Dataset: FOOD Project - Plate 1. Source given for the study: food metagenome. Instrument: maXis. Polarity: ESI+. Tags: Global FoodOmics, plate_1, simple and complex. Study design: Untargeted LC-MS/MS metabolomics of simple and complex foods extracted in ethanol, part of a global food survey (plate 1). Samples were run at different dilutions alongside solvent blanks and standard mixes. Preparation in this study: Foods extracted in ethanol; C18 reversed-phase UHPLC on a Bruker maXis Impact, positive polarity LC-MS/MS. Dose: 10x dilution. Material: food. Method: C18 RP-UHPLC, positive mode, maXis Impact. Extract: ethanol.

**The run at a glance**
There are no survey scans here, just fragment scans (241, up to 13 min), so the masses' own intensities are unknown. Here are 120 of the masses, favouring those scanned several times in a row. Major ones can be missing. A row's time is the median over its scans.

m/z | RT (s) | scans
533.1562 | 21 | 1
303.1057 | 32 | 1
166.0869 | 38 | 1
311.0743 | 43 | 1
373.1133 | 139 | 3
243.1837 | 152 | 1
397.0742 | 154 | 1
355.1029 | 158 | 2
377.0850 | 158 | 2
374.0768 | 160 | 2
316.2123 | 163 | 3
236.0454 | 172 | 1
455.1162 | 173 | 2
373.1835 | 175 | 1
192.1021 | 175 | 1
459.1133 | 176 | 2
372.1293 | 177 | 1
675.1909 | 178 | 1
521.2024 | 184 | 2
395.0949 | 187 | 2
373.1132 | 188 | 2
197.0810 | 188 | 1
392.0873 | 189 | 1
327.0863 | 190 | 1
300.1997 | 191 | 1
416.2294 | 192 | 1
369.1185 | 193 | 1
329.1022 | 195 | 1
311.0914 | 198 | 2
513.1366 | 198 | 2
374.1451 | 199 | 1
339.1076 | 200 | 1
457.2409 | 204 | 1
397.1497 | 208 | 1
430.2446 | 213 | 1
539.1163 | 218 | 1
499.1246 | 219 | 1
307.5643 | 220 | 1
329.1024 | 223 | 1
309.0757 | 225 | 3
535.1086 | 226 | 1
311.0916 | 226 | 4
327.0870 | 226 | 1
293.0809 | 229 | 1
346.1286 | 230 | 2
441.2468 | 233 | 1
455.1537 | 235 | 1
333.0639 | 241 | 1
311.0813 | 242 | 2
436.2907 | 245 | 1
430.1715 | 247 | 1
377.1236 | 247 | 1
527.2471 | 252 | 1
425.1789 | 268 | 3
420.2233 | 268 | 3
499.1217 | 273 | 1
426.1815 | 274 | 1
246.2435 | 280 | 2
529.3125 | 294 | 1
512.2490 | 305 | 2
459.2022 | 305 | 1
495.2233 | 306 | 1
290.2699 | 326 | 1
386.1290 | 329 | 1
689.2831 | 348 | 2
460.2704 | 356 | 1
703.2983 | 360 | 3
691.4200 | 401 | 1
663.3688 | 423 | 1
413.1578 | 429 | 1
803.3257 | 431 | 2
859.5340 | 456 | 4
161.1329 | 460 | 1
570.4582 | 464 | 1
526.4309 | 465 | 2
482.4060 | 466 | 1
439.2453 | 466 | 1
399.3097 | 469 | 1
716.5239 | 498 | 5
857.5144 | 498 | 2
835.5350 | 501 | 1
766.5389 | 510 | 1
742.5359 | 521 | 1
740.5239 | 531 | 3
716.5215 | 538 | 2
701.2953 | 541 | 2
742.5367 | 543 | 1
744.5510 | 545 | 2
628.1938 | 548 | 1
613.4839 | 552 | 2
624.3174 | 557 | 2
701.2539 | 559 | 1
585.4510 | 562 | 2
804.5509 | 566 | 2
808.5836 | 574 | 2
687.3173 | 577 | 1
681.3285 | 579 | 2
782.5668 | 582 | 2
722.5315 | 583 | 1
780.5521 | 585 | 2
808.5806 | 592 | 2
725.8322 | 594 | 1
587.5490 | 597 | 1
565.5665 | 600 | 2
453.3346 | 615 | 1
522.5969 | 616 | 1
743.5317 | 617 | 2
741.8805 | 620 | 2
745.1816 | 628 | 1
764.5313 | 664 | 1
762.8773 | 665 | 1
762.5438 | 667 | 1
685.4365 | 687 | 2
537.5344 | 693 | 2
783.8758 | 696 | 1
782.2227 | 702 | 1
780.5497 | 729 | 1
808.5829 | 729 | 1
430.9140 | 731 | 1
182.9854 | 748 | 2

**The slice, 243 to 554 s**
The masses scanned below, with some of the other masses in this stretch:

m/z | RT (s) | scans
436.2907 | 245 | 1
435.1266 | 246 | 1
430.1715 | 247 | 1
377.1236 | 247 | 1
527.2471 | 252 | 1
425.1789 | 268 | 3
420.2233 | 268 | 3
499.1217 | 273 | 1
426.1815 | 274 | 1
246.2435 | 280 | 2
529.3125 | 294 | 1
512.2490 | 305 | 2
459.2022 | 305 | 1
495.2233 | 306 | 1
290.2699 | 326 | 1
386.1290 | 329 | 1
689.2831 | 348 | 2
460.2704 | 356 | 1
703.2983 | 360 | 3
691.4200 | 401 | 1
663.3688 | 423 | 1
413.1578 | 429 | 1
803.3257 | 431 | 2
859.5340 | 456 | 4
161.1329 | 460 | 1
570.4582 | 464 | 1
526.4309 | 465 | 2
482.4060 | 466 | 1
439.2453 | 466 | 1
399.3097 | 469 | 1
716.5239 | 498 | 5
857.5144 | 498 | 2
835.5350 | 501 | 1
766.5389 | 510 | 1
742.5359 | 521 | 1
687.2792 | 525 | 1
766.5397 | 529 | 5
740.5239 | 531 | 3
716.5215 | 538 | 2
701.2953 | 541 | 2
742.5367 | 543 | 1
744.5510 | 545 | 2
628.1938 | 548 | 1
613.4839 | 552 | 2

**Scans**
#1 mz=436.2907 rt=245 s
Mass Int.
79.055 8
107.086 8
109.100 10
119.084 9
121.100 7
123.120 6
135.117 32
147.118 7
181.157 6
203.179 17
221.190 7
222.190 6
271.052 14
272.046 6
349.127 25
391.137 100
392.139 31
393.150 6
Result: Fragments with one fitting formula: 135.117 C10H15+, 107.086 C8H11+, 79.055 C6H7+.

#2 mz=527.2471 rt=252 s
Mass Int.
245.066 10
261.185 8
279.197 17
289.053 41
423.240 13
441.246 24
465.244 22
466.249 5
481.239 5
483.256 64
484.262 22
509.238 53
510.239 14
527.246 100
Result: Assigned ions: 509.238 C24H38NaO10+, 483.256 C23H40NaO9+, 289.053 C9H14NaO9+. Ion C24H40NaO11+, likely [M+Na]+ of C24H40O11; structure open. Confidence 0.72.

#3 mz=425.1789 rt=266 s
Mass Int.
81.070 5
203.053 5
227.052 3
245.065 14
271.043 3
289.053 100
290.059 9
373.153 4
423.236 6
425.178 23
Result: Assigned ions: 289.053 C9H14NaO9+, 245.065 C10H13O7+, 203.053 C6H12NaO6+. Ion C19H30NaO9+, likely [M+Na]+ of C19H30O9; structure open. Confidence 0.97.

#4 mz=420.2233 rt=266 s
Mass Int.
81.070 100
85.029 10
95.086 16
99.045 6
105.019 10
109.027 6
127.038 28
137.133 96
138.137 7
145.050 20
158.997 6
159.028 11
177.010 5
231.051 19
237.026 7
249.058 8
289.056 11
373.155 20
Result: Comes out with scan 3, and the two masses fit one molecule, C19H30O9, as [M+Na]+ there and [M+NH4]+ here. That would make the ion C19H34NO9+.
Ranked candidates for C19H30O9 [M+NH4]+: 0.44 C=CC(C)(CCC=C(C)C)OC1OC(COC(=O)CC(=O)O)C(O)C(O)C1O | 0.33 CC(C)=CCCC(C)=CCOC1OC(COC(=O)CC(=O)O)C(O)C(O)C1O | 0.23 not listed

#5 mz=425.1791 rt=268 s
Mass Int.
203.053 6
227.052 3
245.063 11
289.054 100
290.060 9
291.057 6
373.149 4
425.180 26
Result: Peaks explained: 289.054 C9H14NaO9+, 245.063 C8H14NaO7+, 203.053 C6H12NaO6+. Ion C19H30NaO9+, likely [M+Na]+ of C19H30O9; structure open. Confidence 0.97.

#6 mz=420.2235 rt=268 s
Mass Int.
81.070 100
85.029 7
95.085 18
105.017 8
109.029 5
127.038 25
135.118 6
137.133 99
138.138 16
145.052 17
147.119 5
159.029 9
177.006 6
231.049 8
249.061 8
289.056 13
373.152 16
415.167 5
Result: Elutes with scan 3, and together they fit one molecule, C19H30O9, as [M+Na]+ there and [M+NH4]+ here. That would make the ion C19H34NO9+.
Ranked candidates for C19H30O9 [M+NH4]+: 0.44 C=CC(C)(CCC=C(C)C)OC1OC(COC(=O)CC(=O)O)C(O)C(O)C1O | 0.33 CC(C)=CCCC(C)=CCOC1OC(COC(=O)CC(=O)O)C(O)C(O)C1O | 0.23 not listed

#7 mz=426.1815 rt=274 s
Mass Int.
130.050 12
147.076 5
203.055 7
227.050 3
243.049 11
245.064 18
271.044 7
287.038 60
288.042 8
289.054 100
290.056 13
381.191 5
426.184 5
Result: Ion C19H30NaO9+, likely [M+Na]+ of C19H30O9; structure open. What was isolated is the M+1 isotope of that ion. Confidence 0.88.

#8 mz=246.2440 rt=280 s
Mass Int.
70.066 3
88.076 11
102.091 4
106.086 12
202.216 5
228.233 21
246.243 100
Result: Peaks explained: 228.233 C14H30NO+, 202.216 C12H28NO+. The ion is C14H32NO2+. Confidence 1.00.

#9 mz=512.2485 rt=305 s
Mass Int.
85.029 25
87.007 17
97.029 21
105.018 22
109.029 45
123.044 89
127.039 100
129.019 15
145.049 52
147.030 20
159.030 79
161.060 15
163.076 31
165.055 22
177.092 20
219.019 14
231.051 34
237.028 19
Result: Assigned product ions: 163.076 C10H11O2+, 159.030 C6H7O5+, 145.049 C6H9O4+, 127.039 C6H7O3+, 123.044 C7H7O2+, 109.029 C6H5O2+. Ion C25H38NO10+, likely [M+NH4]+ of C25H34O10; structure open. Confidence 0.90.

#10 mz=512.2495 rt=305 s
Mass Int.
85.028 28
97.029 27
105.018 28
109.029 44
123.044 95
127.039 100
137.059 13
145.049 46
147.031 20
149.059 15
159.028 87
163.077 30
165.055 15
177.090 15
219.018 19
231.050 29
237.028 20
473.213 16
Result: Fragments: 159.028 C6H7O5+, 145.049 C6H9O4+, 127.039 C6H7O3+, 123.044 C7H7O2+. The ion is C25H38NO10+. Confidence 0.90.

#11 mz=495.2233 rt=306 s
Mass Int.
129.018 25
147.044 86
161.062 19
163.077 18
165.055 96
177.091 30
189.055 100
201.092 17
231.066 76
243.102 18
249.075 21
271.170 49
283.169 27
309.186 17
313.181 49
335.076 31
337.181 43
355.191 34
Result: Fragments: 189.055 C11H9O3+, 165.055 C9H9O3+, 147.044 C9H7O2+. Tentative composition C25H35O10+. Confidence 0.89.

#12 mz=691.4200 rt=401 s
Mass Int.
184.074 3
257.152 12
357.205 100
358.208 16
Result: Tentative composition C40H60NaO8+. Confidence 0.84.

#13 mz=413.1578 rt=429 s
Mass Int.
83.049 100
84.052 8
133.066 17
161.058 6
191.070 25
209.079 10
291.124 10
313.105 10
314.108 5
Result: Fragments: 291.124 C16H19O5+, 191.070 C11H11O3+, 133.066 C9H9O+, 83.049 C5H7O+. [M+Na]+ of C21H26O7; best candidate, uncertain: CC=C(C)C(=O)OC(C)C(OC(=O)C(C)=CC)c1cc(OC)c2c(c1)OCO2. Confidence 0.52. Class: Benzodioxoles.
Ranked candidates for C21H26O7 [M+Na]+: 0.52 CC=C(C)C(=O)OC(C)C(OC(=O)C(C)=CC)c1cc(OC)c2c(c1)OCO2 | 0.48 not listed

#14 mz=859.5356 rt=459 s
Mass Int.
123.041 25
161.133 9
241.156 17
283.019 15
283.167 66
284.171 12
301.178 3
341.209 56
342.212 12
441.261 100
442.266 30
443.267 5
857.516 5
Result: Fragments: 441.261 C25H38NaO5+, 341.209 C20H30NaO3+, 283.167 C17H24NaO2+, 241.156 C15H22NaO+, 161.133 C12H17+, 123.041 C5H8NaO2+. Tentative composition C50H76NaO10+. Confidence 0.80. Class: Prenol lipids.

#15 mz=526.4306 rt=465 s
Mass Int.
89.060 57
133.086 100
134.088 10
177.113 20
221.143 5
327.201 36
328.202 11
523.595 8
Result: Ion C27H60NO8+, likely [M+NH4]+ of C27H56O8; structure open. Confidence 0.97.
Ranked candidates for C27H56O8 [M+NH4]+: 0.19 CCCCCCCCCCCCCOCCOCCOCCOCCOCCOCCOCCO | 0.10 CCCCCCCCCCCC(C)OCCOCCOCCOCCOCCOCCOCCO (in silico) | 0.71 not listed

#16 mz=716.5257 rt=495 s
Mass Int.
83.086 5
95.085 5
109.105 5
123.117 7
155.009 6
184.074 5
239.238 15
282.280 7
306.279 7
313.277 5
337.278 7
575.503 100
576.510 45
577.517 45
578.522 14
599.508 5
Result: Peaks explained: 575.503 C37H67O4+, 306.279 C20H36NO+, 282.280 C18H36NO+, 239.238 C16H31O+. PE 34:2, C39H74NO8P, [M+H]+; phosphatidylethanolamine by its class-specific fragments.

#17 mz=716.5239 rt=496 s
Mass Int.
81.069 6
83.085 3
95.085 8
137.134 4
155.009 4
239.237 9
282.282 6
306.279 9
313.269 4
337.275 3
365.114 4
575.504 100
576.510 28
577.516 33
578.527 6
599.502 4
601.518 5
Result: Assigned ions: 576.510 C33H71NO4P+, 575.504 C37H67O4+, 306.279 C20H36NO+, 239.237 C16H31O+. phosphatidylethanolamine; PE 34:2; C39H74NO8P; [M+H]+.

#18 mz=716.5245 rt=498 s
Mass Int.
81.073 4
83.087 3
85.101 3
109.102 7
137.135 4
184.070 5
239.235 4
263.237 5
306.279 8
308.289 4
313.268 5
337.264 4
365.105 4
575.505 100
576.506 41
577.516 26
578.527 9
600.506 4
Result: Assigned ions: 575.505 C37H67O4+, 306.279 C20H36NO+, 263.237 C18H31O+, 109.102 C8H13+. Lipid: PE 34:2 (C39H74NO8P, [M+H]+).

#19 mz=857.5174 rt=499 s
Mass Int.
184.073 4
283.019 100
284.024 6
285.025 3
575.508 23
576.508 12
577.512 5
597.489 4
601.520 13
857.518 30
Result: Assigned ions: 601.520 C39H69O4+, 283.019 C6H13NaO9P+. Ion C43H79NaO13P+, likely [M+Na]+ of C43H79O13P; structure open. Confidence 0.99. Class: Glycerophospholipids.

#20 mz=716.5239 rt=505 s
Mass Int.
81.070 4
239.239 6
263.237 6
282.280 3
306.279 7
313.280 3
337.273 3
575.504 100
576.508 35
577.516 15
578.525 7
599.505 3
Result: Assigned ions: 575.504 C37H67O4+, 306.279 C20H36NO+. PE 34:2, C39H74NO8P, [M+H]+; phosphatidylethanolamine by its class-specific fragments.

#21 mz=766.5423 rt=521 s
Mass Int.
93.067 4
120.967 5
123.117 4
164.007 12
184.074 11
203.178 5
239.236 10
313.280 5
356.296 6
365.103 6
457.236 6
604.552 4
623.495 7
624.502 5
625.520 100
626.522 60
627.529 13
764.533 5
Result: Assigned ions: 624.502 C40H66NO4+, 457.236 C23H38O7P+, 356.296 C24H38NO+, 184.074 C5H15NO4P+. The ion is C43H77NO8P+. Confidence 0.99. Class: Glycerophospholipids.

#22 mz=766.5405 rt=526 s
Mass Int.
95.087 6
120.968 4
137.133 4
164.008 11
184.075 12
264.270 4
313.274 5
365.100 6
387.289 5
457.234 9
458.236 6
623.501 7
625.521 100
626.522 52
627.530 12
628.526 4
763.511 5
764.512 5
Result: Fragment formulas: 625.521 C41H69O4+, 457.234 C23H38O7P+, 184.075 C12H10NO+, 95.087 C7H11+. The ion is C43H77NO8P+. Confidence 0.99.

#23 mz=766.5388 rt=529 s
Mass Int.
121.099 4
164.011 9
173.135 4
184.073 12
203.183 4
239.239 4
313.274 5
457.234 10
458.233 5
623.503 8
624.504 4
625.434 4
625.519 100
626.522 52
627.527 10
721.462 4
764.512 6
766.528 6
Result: Peaks explained: 457.234 C23H38O7P+, 184.073 C5H15NO4P+. The ion is C43H77NO8P+. Confidence 0.99. Class: Glycerophospholipids.

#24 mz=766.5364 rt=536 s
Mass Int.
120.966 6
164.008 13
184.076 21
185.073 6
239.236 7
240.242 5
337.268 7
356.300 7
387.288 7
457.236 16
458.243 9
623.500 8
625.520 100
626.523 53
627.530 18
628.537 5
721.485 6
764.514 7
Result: Assigned ions: 625.520 C41H69O4+, 623.500 C34H72O7P+, 457.236 C23H38O7P+, 184.076 C12H10NO+. The ion is C43H77NO8P+. Confidence 0.99. Class: Glycerophospholipids.

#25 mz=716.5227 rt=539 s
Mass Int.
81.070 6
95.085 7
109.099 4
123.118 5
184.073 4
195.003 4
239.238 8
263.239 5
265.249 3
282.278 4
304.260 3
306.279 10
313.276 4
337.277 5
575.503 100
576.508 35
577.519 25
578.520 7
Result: Peaks explained: 577.519 C37H69O4+, 575.503 C37H67O4+, 306.279 C20H36NO+. phosphatidylethanolamine; PE 34:2; C39H74NO8P; [M+H]+.

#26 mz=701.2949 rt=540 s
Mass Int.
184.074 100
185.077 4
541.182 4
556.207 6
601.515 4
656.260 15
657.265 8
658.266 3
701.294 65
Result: Candidate ion formulas, none certain: C42H39F2N4O4+, score 0.44.

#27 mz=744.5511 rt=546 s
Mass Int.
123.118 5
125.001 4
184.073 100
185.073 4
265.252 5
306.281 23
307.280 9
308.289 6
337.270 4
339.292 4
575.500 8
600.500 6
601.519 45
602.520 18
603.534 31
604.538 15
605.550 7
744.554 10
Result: Assigned product ions: 605.550 C39H73O4+, 603.534 C39H71O4+, 601.519 C39H69O4+, 184.073 C5H15NO4P+. The ion is C41H79NO8P+. Confidence 0.99. Class: Glycerophospholipids.

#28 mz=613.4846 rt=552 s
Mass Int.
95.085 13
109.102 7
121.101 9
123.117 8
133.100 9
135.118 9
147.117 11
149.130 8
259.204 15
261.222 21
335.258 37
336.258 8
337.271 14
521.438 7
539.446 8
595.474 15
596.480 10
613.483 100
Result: Peaks explained: 595.474 C39H63O4+, 335.258 C21H35O3+, 261.222 C18H29O+. Ion C39H65O5+, likely [M+H]+ of C39H64O5; structure open. Confidence 0.92. Class: Glycerolipids.

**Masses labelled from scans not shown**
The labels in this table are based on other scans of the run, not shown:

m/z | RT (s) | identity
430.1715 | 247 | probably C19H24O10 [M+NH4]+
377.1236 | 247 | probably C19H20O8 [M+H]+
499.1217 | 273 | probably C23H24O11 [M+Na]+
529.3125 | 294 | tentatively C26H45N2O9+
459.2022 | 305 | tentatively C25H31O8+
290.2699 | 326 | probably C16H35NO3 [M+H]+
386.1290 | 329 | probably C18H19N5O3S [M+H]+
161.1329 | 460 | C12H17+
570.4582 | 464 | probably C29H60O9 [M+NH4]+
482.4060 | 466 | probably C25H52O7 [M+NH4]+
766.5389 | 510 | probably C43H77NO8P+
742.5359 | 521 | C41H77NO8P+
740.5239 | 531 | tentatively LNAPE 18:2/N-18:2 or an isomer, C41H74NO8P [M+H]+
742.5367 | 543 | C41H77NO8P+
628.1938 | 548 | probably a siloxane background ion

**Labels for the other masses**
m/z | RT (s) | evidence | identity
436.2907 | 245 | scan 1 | unassigned
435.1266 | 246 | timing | probably [M+Na]+ of the molecule that gives 430.1715 (C19H24O10)
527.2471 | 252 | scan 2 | probably C24H40O11 [M+Na]+
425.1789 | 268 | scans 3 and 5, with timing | probably [M+Na]+ of the molecule that gives 420.2233 (C19H30O9)
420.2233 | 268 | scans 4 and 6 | probably C19H30O9 [M+NH4]+
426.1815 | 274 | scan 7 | perhaps an isotope peak of C19H30NaO9+
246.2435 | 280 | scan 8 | C14H32NO2+
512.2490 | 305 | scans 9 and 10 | probably C25H34O10 [M+NH4]+
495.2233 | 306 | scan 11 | tentatively C25H35O10+
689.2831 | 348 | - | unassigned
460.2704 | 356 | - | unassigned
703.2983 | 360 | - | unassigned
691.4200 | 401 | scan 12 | tentatively C40H60NaO8+
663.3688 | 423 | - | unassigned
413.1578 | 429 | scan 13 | tentatively CC=C(C)C(=O)OC(C)C(OC(=O)C(C)=CC)c1cc(OC)c2c(c1)OCO2, C21H26O7 [M+Na]+
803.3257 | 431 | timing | probably [2M+Na]+ of the molecule that gives 413.1578 (C21H26O7)
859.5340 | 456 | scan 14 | tentatively C50H76NaO10+
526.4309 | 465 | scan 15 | probably C27H56O8 [M+NH4]+
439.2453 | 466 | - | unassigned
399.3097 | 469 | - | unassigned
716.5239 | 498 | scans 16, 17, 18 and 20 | PE 34:2, C39H74NO8P [M+H]+
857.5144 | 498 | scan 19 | probably C43H79O13P [M+Na]+
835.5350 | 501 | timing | probably [M+H]+ of the molecule that gives 857.5144 (C43H79O13P)
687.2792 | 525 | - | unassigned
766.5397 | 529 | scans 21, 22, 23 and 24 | C43H77NO8P+
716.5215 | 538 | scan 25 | PE 34:2, C39H74NO8P [M+H]+
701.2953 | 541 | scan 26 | unassigned
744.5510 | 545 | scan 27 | C41H79NO8P+
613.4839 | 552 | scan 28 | probably C39H64O5 [M+H]+

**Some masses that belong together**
- At 247 s, 2 masses probably come from one molecule, C19H24O10: 430.1715 [M+NH4]+ and 435.1266 [M+Na]+.
- At 268 s, 2 masses probably come from one molecule, C19H30O9: 420.2233 [M+NH4]+ and 425.1789 [M+Na]+.
- At 429 s, 2 masses probably come from one molecule, tentatively CC=C(C)C(=O)OC(C)C(OC(=O)C(C)=CC)c1cc(OC)c2c(c1)OCO2 (C21H26O7): 413.1578 [M+Na]+ and 803.3257 [2M+Na]+.
- At 498 s, 2 masses probably come from one molecule, C43H79O13P: 857.5144 [M+Na]+ and 835.5350 [M+H]+.